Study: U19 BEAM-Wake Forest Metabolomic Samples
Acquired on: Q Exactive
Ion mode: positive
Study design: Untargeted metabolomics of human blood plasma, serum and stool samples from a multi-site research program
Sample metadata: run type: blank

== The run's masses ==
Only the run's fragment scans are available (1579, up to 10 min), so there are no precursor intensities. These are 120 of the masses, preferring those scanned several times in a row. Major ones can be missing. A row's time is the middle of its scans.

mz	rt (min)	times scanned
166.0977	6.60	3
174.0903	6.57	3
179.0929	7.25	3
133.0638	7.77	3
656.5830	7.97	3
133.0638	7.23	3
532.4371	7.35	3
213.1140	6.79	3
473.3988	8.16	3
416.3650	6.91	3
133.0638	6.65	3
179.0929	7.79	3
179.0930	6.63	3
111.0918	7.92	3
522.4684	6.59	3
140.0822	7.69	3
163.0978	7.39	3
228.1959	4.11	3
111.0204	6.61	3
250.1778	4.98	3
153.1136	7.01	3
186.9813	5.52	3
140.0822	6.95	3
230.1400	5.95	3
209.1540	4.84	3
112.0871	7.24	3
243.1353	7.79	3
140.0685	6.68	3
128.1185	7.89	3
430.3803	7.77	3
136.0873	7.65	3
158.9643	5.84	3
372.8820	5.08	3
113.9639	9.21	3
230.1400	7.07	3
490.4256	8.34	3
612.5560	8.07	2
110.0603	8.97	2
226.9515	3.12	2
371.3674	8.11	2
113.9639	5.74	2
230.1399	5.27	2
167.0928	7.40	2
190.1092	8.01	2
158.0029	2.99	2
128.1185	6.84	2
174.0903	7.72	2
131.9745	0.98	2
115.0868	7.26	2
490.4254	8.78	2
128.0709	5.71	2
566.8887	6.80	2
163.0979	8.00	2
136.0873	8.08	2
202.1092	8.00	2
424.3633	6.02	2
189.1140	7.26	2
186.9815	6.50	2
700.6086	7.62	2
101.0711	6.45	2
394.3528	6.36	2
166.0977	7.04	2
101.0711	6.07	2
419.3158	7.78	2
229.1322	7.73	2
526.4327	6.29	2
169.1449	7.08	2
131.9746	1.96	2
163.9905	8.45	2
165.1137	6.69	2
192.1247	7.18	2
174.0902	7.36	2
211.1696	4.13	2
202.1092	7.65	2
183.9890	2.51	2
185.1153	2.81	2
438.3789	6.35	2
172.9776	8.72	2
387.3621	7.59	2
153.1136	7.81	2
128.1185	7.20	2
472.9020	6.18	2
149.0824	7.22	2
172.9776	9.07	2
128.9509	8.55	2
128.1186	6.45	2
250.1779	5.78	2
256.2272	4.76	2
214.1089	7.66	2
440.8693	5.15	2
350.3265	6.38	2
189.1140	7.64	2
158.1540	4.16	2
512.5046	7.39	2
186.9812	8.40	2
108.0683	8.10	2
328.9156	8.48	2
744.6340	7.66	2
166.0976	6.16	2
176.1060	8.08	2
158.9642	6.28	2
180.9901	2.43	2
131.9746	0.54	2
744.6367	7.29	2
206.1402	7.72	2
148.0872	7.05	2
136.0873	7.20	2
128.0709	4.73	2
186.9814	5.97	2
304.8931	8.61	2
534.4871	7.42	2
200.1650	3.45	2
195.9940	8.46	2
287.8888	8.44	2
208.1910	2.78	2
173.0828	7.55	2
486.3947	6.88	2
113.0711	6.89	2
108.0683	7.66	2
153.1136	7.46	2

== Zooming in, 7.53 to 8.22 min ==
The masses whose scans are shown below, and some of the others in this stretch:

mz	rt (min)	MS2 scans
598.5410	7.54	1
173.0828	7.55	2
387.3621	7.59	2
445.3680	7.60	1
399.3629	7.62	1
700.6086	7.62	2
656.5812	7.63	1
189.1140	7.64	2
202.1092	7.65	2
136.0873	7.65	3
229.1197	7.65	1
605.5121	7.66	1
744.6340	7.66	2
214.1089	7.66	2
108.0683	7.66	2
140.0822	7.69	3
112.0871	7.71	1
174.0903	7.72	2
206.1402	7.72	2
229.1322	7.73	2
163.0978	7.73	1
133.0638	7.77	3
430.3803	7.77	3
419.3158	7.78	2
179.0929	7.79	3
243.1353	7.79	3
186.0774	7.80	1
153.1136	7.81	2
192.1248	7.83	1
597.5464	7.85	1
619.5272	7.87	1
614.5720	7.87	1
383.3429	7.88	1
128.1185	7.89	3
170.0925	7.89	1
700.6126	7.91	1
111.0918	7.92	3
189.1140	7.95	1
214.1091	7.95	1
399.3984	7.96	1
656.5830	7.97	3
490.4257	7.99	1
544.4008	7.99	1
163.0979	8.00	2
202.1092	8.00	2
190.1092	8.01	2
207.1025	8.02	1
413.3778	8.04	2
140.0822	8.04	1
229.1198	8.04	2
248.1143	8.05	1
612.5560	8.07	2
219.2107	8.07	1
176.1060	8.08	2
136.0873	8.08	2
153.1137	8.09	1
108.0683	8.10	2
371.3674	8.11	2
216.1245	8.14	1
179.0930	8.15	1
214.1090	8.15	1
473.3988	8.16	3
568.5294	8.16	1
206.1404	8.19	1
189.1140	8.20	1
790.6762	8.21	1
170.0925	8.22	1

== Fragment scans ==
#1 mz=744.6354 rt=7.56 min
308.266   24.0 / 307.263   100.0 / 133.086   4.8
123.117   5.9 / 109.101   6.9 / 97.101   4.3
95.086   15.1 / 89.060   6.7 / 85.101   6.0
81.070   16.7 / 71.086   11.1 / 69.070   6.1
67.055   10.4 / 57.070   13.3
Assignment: Best formula C43H85NO8 as [M+H]+; not identified further.
Peaks: 57.070: C4H9+; 67.055: C5H7+; 69.070: C5H9+; 71.086: C5H11+; 81.070: C6H9+; 85.101: C6H13+; 95.086: C7H11+; 97.101: C7H13+; 109.101: C8H13+; 123.117: C9H15+; 307.263: C20H35O2+

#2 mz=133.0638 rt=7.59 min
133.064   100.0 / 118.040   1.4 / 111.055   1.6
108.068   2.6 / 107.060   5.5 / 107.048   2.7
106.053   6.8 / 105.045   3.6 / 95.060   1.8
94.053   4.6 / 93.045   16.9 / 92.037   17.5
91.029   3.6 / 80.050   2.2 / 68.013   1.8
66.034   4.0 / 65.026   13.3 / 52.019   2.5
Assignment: Precursor loses HCN to 106.053. Fragments with one fitting formula: 118.040 C6H4N3+, 105.045 C6H5N2+, 93.045 C5H5N2+, 91.029 C5H3N2+, 66.034 C4H4N+.

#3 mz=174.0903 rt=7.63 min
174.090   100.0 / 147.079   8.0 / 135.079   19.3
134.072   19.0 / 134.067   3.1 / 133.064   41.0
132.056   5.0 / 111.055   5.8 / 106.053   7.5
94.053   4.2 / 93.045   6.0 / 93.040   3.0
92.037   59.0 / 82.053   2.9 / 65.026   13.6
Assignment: Precursor loses HCN to 147.079. Fragments with one fitting formula: 134.072 C7H8N3+, 132.056 C7H6N3+.

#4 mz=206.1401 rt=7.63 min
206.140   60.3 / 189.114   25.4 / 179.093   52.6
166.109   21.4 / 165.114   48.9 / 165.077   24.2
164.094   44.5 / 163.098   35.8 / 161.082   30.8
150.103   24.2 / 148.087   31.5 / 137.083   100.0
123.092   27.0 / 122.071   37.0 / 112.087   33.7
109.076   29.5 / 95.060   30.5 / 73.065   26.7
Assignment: Ion formula probably C10H16N5+. Confidence 0.68.
Peaks: 95.060: C5H7N2+; 109.076: C6H9N2+ (C4H7N3 lost); 112.087: C5H10N3+ (C5H6N2 lost); 122.071: C6H8N3+ (C4H8N2 lost); 123.092: C7H11N2+ (C3H5N3 lost); 137.083: C6H9N4+ (C4H7N lost); 148.087: C8H10N3+ (C2H6N2 lost); 150.103: C8H12N3+ (C2H4N2 lost); 161.082: C8H9N4+ (C2H7N lost); 163.098: C8H11N4+ (C2H5N lost); 164.094: C7H10N5+ (C3H6 lost); 165.114: C8H13N4+ (C2H3N lost); 166.109: C7H12N5+ (C3H4 lost); 189.114: C10H13N4+ (NH3 lost); 206.140: C10H16N5+ (precursor)

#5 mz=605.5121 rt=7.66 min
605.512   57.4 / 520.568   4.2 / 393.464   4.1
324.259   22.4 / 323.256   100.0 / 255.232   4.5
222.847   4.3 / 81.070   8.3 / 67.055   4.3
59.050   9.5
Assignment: Ion C36H70NaO5+, likely [M+Na]+ of C36H70O5; structure open. This ion alone may not settle the call. Confidence 0.83.
Peaks: 59.050: C3H7O+; 67.055: C5H7+; 81.070: C6H9+; 255.232: C16H31O2+; 323.256: C18H36NaO3+; 605.512: C36H70NaO5+ (precursor)

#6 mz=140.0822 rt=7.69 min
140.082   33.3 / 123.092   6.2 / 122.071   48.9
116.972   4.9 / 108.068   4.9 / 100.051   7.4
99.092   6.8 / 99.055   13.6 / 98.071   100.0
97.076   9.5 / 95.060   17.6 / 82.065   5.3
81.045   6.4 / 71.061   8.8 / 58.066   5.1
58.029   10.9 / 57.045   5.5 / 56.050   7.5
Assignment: Ion C6H10N3O+, likely [M+H]+ of C6H9N3O; structure open. Confidence 0.85.
Peaks: 56.050: C3H6N+ (C3H4N2O lost); 57.045: C2H5N2+ (C4H5NO lost); 58.029: C2H4NO+ (C4H6N2 lost); 58.066: C3H8N+ (C3H2N2O lost); 71.061: C3H7N2+ (C3H3NO lost); 81.045: C4H5N2+ (C2H5NO lost); 82.065: C5H8N+ (CH2N2O lost); 95.060: C5H7N2+ (CH3NO lost); 97.076: C5H9N2+ (HNCO lost); 98.071: C4H8N3+ (C2H2O lost); 99.055: C4H7N2O+ (C2H3N lost); 100.051: C3H6N3O+ (C3H4 lost); 122.071: C6H8N3+ (H2O lost); 140.082: C6H10N3O+ (precursor)

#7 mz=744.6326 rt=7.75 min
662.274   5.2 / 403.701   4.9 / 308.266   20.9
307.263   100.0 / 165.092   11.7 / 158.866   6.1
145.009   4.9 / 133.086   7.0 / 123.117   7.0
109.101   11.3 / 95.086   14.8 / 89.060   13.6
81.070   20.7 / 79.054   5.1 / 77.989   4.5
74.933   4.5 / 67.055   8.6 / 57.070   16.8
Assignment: Formula candidates: C47H86NO3S+ 0.65. If C47H86NO3S+: fragment formulas: 307.263 C20H35O2+, 165.092 C10H13O2+, 123.117 C9H15+, 109.101 C8H13+, 95.086 C7H11+, 81.070 C6H9+, 79.054 C6H7+, 67.055 C5H7+, 57.070 C4H9+.

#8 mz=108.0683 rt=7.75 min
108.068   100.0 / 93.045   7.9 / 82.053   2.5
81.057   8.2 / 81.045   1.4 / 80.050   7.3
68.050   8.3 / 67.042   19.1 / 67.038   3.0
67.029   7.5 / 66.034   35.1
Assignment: Precursor loses HCN to 81.057. Fragments with one fitting formula: 93.045 C5H5N2+, 80.050 C5H6N+, 68.050 C4H6N+, 67.029 C3H3N2+, 66.034 C4H4N+.

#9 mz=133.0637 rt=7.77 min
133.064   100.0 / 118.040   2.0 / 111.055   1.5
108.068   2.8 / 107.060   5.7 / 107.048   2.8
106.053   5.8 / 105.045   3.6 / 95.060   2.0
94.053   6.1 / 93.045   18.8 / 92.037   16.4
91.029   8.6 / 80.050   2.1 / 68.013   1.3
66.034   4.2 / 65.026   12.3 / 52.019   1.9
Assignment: Precursor loses HCN to 106.053. Fragments with one fitting formula: 118.040 C6H4N3+, 105.045 C6H5N2+, 93.045 C5H5N2+, 91.029 C5H3N2+, 66.034 C4H4N+.

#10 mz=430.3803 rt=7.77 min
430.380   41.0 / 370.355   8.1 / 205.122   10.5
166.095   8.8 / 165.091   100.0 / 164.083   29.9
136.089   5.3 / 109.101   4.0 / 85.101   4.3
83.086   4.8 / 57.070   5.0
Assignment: Fragments with one fitting formula: 165.091 C10H13O2+, 57.070 C4H9+.

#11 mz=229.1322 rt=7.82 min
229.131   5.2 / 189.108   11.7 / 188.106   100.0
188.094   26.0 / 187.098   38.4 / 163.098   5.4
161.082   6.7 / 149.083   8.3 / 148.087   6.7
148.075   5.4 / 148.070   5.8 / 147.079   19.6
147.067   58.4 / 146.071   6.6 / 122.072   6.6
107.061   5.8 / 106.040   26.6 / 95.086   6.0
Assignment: Fragments with one fitting formula: 163.098 C8H11N4+, 161.082 C8H9N4+, 107.061 C6H7N2+, 95.086 C7H11+.

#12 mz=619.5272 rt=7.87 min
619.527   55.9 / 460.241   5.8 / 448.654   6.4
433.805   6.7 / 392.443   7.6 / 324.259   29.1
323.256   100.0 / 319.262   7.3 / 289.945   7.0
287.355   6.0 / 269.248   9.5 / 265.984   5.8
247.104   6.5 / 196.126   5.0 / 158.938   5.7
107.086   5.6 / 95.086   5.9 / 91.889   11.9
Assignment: Tentatively (18-methoxy-18-oxooctadecan-7-yl) 12-hydroxyoctadecanoate, CCCCCCC(O)CCCCCCCCCCC(=O)OC(CCCCCC)CCCCCCCCCCC(=O)OC or a related isomer (C37H72O5, [M+Na]+). Confidence 0.52. Likely class: Fatty Acyls. This ion alone may not settle the call.
Peaks: 95.086: C7H11+; 107.086: C8H11+; 269.248: C17H33O2+; 319.262: C19H36NaO2+; 323.256: C18H36NaO3+; 619.527: C37H72NaO5+ (precursor)

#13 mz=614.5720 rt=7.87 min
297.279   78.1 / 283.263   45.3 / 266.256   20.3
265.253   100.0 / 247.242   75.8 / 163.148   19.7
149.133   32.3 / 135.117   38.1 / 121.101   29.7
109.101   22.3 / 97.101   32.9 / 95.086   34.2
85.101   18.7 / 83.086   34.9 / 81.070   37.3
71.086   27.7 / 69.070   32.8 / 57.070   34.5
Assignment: Comes out with scan 12, and together they fit one molecule, C37H72O5, as [M+Na]+ there and [M+NH4]+ here. Tentatively (18-methoxy-18-oxooctadecan-7-yl) 12-hydroxyoctadecanoate, CCCCCCC(O)CCCCCCCCCCC(=O)OC(CCCCCC)CCCCCCCCCCC(=O)OC or a related isomer (C37H72O5, [M+NH4]+). Confidence 0.52. Likely class: Fatty Acyls.
Structure candidates for C37H72O5 [M+NH4]+, most likely first: (18-methoxy-18-oxooctadecan-7-yl) 12-hydroxyoctadecanoate, CCCCCCC(O)CCCCCCCCCCC(=O)OC(CCCCCC)CCCCCCCCCCC(=O)OC: 17%; none of these: 83%
Peaks: 57.070: C4H9+; 69.070: C5H9+; 71.086: C5H11+; 81.070: C6H9+; 83.086: C6H11+; 85.101: C6H13+; 95.086: C7H11+; 97.101: C7H13+; 109.101: C8H13+; 121.101: C9H13+; 135.117: C10H15+; 149.133: C11H17+; 163.148: C12H19+; 247.242: C18H31+; 265.253: C18H33O+; 283.263: C18H35O2+; 297.279: C19H37O2+

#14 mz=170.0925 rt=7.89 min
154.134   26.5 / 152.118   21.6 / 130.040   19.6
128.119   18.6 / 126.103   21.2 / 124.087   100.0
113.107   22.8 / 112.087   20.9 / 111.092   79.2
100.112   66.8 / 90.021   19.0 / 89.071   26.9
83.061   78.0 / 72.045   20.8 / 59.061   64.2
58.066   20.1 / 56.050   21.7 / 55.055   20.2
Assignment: Ion C7H12N3O2+, likely [M+H]+ of C7H11N3O2; structure open. Confidence 0.79.
Structure candidates, most likely first: 1-Methyl-L-histidine, Cn1cnc(CC(N)C(=O)O)c1 as [M+H]+: 6%; 3-methylhistidine, C[n+]1c[nH]cc1CC(N)C(=O)O as [M+H]+: 6%; 2-(1H-imidazol-5-ylmethylamino)propanoic acid, CC(NCc1cnc[nH]1)C(=O)O as [M+H]+: 4%; none of these: 84%
Peaks: 55.055: C4H7+; 56.050: C3H6N+; 58.066: C3H8N+; 59.061: C2H7N2+; 72.045: C3H6NO+ (C4H6N2O lost); 83.061: C4H7N2+ (C3H5NO2 lost); 89.071: C3H9N2O+ (C4H3NO lost); 111.092: C6H11N2+ (CHNO2 lost); 112.087: C5H10N3+ (C2H2O2 lost); 124.087: C6H10N3+ (CH2O2 lost); 126.103: C6H12N3+ (CO2 lost)

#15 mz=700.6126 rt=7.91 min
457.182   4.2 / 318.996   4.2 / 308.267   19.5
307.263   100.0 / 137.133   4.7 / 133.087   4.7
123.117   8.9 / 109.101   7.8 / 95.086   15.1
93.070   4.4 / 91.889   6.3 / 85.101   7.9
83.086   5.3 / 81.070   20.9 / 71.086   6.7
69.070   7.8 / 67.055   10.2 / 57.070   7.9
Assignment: Fragments with one fitting formula: 123.117 C9H15+, 109.101 C8H13+, 95.086 C7H11+, 85.101 C6H13+, 83.086 C6H11+, 81.070 C6H9+, 71.086 C5H11+, 69.070 C5H9+, 67.055 C5H7+, 57.070 C4H9+.

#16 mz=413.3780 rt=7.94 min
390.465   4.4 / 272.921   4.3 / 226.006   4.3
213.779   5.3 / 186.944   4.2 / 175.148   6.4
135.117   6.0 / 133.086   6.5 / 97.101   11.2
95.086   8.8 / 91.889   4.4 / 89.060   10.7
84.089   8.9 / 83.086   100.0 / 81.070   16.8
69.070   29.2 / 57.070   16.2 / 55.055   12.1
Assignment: Ion C29H49O+, likely [M+H]+ of C29H48O; structure open. Confidence 0.76.
Structure candidates for C29H48O [M+H]+, most likely first: 4alpha-Methylfecosterol, C=C(CCC(C)C1CCC2C3=C(CCC21C)C1(C)CCC(O)C(C)C1CC3)C(C)C: 15%; none of these: 85%
Peaks: 55.055: C4H7+; 57.070: C4H9+; 69.070: C5H9+; 81.070: C6H9+; 83.086: C6H11+; 95.086: C7H11+; 97.101: C7H13+; 135.117: C10H15+; 175.148: C13H19+

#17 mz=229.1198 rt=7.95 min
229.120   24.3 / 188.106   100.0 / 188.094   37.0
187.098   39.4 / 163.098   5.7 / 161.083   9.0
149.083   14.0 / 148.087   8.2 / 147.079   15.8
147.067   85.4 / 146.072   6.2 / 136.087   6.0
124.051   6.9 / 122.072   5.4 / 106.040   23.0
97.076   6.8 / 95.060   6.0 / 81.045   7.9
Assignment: Ion formula probably C11H13N6+. Confidence 0.57.
Peaks: 81.045: C4H5N2+; 95.060: C5H7N2+; 97.076: C5H9N2+; 106.040: C5H4N3+; 122.072: C6H8N3+; 136.087: C7H10N3+ (C4H3N3 lost); 146.072: C8H8N3+ (C3H5N3 lost); 147.067: C7H7N4+ (C4H6N2 lost); 147.079: C8H9N3+•; 148.087: C8H10N3+ (C3H3N3 lost); 149.083: C7H9N4+ (C4H4N2 lost); 161.083: C8H9N4+ (C3H4N2 lost); 163.098: C8H11N4+ (C3H2N2 lost); 187.098: C10H11N4+ (CH2N2 lost); 188.094: C9H10N5+ (C2H3N lost); 188.106: C10H12N4+•; 229.120: C11H13N6+ (precursor)

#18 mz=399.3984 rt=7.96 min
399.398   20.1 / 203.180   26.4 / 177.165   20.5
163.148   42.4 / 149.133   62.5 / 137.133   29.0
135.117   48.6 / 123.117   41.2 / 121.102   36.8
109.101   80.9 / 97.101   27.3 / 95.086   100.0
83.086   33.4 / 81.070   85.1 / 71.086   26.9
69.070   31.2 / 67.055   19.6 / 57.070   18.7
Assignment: Composition C29H51+; not identified further. Confidence 0.92. Likely class: Steroids and steroid derivatives.
Peaks: 57.070: C4H9+; 67.055: C5H7+; 69.070: C5H9+; 71.086: C5H11+; 81.070: C6H9+; 83.086: C6H11+; 95.086: C7H11+; 97.101: C7H13+; 109.101: C8H13+; 121.102: C9H13+; 123.117: C9H15+; 135.117: C10H15+; 137.133: C10H17+; 149.133: C11H17+; 163.148: C12H19+; 177.165: C13H21+; 203.180: C15H23+; 399.398: C29H51+ (precursor)

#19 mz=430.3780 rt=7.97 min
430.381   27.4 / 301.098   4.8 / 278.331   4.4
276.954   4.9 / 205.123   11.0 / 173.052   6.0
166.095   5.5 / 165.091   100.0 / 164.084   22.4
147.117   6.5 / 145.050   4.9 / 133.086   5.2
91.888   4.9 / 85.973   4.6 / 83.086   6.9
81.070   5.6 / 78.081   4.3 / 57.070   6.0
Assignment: Fragments with one fitting formula: 165.091 C10H13O2+, 147.117 C11H15+, 133.086 C6H13O3+, 83.086 C6H11+, 81.070 C6H9+.

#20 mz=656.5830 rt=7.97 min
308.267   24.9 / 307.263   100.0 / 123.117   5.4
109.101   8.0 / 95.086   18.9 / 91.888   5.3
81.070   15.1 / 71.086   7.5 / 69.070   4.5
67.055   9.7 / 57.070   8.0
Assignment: Ion formula probably C39H78NO6+.
Peaks: 57.070: C4H9+; 67.055: C5H7+; 69.070: C5H9+; 71.086: C5H11+; 81.070: C6H9+; 95.086: C7H11+; 109.101: C8H13+; 123.117: C9H15+; 307.263: C20H35O2+

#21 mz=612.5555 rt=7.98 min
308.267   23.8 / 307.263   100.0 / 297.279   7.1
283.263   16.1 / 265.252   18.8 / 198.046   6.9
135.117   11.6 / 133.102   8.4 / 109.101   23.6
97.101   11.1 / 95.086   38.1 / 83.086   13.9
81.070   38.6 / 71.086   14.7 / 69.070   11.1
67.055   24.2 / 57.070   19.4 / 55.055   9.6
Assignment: Ion formula probably C37H74NO5+. Confidence 0.71.
Peaks: 55.055: C4H7+; 57.070: C4H9+; 67.055: C5H7+; 69.070: C5H9+; 71.086: C5H11+; 81.070: C6H9+; 83.086: C6H11+; 95.086: C7H11+; 97.101: C7H13+; 109.101: C8H13+; 133.102: C10H13+; 135.117: C10H15+; 283.263: C18H35O2+; 297.279: C19H37O2+; 307.263: C20H35O2+

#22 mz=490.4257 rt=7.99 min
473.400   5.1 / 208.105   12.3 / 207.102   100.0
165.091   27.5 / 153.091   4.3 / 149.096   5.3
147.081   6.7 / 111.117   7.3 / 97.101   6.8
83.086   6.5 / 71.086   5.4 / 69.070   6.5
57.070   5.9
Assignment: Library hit: alpha-TOCHOPHERYL ACETATE; C31H52O3; [M+NH4]+; CC(=O)Oc1c(C)c(C)c2c(c1C)CCC(C)(CCCC(C)CCCC(C)CCCC(C)C)O2. Branching and double-bond position are not determined by this spectrum. (Lipids and lipid-like molecules > Prenol lipids).
Peaks: 57.070: C4H9+; 69.070: C5H9+; 71.086: C5H11+; 83.086: C6H11+; 97.101: C7H13+; 111.117: C8H15+; 147.081: C10H11O+; 149.096: C10H13O+; 153.091: C9H13O2+; 165.091: C10H13O2+; 207.102: C12H15O3+

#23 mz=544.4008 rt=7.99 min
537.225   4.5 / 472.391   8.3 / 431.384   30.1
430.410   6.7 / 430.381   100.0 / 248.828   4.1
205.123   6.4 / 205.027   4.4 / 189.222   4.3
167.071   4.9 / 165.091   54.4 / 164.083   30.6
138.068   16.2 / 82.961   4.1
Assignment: Fragments with one fitting formula: 165.091 C10H13O2+. Formula candidates: C33H54NO5+ 0.12.

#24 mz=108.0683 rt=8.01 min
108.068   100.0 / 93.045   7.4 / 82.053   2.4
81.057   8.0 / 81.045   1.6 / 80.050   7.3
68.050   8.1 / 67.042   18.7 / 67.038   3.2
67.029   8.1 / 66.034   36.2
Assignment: Precursor loses HCN to 81.057. Fragments with one fitting formula: 93.045 C5H5N2+, 80.050 C5H6N+, 68.050 C4H6N+, 67.029 C3H3N2+, 66.034 C4H4N+.

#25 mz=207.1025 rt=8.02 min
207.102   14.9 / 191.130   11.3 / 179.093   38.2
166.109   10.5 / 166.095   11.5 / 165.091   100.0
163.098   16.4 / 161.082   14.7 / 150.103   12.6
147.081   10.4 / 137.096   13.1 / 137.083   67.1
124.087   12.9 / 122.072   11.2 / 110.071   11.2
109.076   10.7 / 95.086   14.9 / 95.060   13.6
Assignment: Precursor loses C2H2O to 165.091, C2H4O2 to 147.081. Fragments with one fitting formula: 165.091 C10H13O2+, 150.103 C8H12N3+, 137.096 C9H13O+, 95.086 C7H11+.

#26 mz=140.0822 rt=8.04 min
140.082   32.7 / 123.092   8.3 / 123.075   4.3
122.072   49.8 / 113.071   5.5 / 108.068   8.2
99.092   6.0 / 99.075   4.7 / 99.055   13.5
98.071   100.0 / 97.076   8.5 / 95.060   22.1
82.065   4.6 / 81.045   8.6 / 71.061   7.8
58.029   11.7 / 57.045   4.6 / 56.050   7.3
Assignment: Ion C6H10N3O+, likely [M+H]+ of C6H9N3O; structure open. Confidence 0.84.
Peaks: 56.050: C3H6N+ (C3H4N2O lost); 57.045: C2H5N2+ (C4H5NO lost); 58.029: C2H4NO+ (C4H6N2 lost); 71.061: C3H7N2+ (C3H3NO lost); 81.045: C4H5N2+ (C2H5NO lost); 82.065: C5H8N+ (CH2N2O lost); 95.060: C5H7N2+ (CH3NO lost); 97.076: C5H9N2+ (HNCO lost); 98.071: C4H8N3+ (C2H2O lost); 99.055: C4H7N2O+ (C2H3N lost); 113.071: C5H9N2O+ (HCN lost); 122.072: C6H8N3+ (H2O lost); 140.082: C6H10N3O+ (precursor)

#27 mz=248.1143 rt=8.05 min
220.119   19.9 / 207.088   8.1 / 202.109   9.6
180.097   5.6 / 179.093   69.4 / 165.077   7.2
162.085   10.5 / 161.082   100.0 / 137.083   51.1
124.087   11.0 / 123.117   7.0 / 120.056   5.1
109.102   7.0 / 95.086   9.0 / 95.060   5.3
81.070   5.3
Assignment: Ion formula probably C11H14N5O2+. Confidence 0.61.
Peaks: 81.070: C6H9+; 95.060: C5H7N2+; 95.086: C7H11+; 109.102: C8H13+; 120.056: C6H6N3+; 124.087: C6H10N3+; 137.083: C6H9N4+; 161.082: C8H9N4+ (C3H5NO2 lost); 165.077: C7H9N4O+ (C4H5NO lost); 179.093: C8H11N4O+ (C3H3NO lost); 202.109: C10H12N5+ (CH2O2 lost); 207.088: C9H11N4O2+ (C2H3N lost); 220.119: C10H14N5O+ (CO lost)

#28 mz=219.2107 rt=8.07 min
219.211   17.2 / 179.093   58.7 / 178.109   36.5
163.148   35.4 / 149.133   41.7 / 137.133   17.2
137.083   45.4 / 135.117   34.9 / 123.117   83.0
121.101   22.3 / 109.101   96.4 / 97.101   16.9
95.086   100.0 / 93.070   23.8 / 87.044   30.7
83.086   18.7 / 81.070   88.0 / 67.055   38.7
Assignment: Composition C16H27+; not identified further. Confidence 1.00.
Peaks: 67.055: C5H7+; 81.070: C6H9+; 83.086: C6H11+; 93.070: C7H9+; 95.086: C7H11+; 97.101: C7H13+; 109.101: C8H13+; 121.101: C9H13+ (C7H14 lost); 123.117: C9H15+ (C7H12 lost); 135.117: C10H15+ (C6H12 lost); 137.133: C10H17+ (C6H10 lost); 149.133: C11H17+ (C5H10 lost); 163.148: C12H19+ (C4H8 lost); 219.211: C16H27+ (precursor)

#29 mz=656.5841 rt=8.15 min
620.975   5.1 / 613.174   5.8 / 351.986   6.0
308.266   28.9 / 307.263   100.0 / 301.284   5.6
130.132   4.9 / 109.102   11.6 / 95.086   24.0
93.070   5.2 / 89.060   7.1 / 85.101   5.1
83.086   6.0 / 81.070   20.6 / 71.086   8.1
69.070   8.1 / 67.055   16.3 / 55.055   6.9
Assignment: Ion formula probably C39H78NO6+.
Peaks: 55.055: C4H7+; 67.055: C5H7+; 69.070: C5H9+; 71.086: C5H11+; 81.070: C6H9+; 83.086: C6H11+; 85.101: C6H13+; 93.070: C7H9+; 95.086: C7H11+; 109.102: C8H13+; 307.263: C20H35O2+

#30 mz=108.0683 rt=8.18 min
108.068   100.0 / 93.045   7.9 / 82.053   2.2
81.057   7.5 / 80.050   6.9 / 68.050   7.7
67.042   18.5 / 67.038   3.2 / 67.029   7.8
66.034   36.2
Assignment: Precursor loses HCN to 81.057. Fragments with one fitting formula: 93.045 C5H5N2+, 80.050 C5H6N+, 68.050 C4H6N+, 67.029 C3H3N2+, 66.034 C4H4N+.

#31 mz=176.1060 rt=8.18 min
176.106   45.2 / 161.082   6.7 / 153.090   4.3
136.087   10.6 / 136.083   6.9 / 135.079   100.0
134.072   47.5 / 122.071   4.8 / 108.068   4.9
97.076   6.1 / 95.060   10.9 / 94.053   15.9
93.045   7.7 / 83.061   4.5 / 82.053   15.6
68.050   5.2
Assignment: Fragments with one fitting formula: 161.082 C8H9N4+, 136.087 C7H10N3+, 134.072 C7H8N3+, 68.050 C4H6N+.

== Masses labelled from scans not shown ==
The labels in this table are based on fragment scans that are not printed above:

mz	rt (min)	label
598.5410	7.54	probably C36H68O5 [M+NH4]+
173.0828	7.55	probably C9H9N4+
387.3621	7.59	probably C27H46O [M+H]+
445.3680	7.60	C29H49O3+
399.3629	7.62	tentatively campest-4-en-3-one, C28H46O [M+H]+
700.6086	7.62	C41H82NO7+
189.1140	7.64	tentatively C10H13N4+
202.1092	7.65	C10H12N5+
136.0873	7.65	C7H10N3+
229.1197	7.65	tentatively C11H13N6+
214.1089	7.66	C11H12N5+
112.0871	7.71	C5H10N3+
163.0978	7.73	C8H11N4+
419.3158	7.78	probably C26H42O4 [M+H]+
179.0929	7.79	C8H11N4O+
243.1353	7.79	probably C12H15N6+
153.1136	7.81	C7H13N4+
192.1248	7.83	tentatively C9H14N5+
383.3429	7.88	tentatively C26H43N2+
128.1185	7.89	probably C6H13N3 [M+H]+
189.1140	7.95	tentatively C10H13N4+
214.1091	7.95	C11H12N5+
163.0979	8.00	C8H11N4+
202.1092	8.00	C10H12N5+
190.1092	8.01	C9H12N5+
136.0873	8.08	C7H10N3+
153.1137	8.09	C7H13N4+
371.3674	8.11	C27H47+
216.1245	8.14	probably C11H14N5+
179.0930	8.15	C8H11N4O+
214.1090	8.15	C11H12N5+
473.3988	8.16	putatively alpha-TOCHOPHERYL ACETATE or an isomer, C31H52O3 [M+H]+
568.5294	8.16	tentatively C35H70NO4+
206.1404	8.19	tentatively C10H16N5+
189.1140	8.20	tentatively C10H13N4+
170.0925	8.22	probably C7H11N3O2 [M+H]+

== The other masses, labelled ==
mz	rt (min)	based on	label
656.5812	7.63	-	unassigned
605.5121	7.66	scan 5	probably C36H70O5 [M+Na]+
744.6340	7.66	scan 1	probably C43H85NO8 [M+H]+
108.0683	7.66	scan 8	unassigned
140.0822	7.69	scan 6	probably C6H9N3O [M+H]+
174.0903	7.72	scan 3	unassigned
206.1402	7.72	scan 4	tentatively C10H16N5+
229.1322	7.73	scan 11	unassigned
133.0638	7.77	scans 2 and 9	unassigned
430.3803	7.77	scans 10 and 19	unassigned
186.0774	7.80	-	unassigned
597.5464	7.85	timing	probably [M+H]+ of the molecule that gives 614.5720 (C37H72O5)
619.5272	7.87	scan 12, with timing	probably [M+Na]+ of the molecule that gives 614.5720 (C37H72O5)
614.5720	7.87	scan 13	tentatively (18-methoxy-18-oxooctadecan-7-yl) 12-hydroxyoctadecanoate or an isomer, C37H72O5 [M+NH4]+
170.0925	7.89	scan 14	probably C7H11N3O2 [M+H]+
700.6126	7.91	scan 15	unassigned
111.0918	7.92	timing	probably [M+H-NH3]+ of the molecule that gives 128.1185 (C6H13N3)
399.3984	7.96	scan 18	C29H51+
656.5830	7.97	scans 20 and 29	tentatively C39H78NO6+
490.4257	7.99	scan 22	putatively alpha-TOCHOPHERYL ACETATE or an isomer, C31H52O3 [M+NH4]+
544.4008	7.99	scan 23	unassigned
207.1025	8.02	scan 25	unassigned
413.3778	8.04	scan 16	probably C29H48O [M+H]+
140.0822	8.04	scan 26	probably C6H9N3O [M+H]+
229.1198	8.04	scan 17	tentatively C11H13N6+
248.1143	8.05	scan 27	tentatively C11H14N5O2+
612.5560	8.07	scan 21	tentatively C37H74NO5+
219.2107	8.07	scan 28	C16H27+
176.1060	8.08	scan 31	unassigned
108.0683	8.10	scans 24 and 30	unassigned
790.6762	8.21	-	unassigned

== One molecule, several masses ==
- At 7.87 min, 3 masses probably come from one molecule, tentatively (18-methoxy-18-oxooctadecan-7-yl) 12-hydroxyoctadecanoate or an isomer (C37H72O5): 614.5720 [M+NH4]+, 597.5464 [M+H]+ and 619.5272 [M+Na]+.
- At 7.89 min, 2 masses probably come from one molecule, C6H13N3: 128.1185 [M+H]+ and 111.0918 [M+H-NH3]+.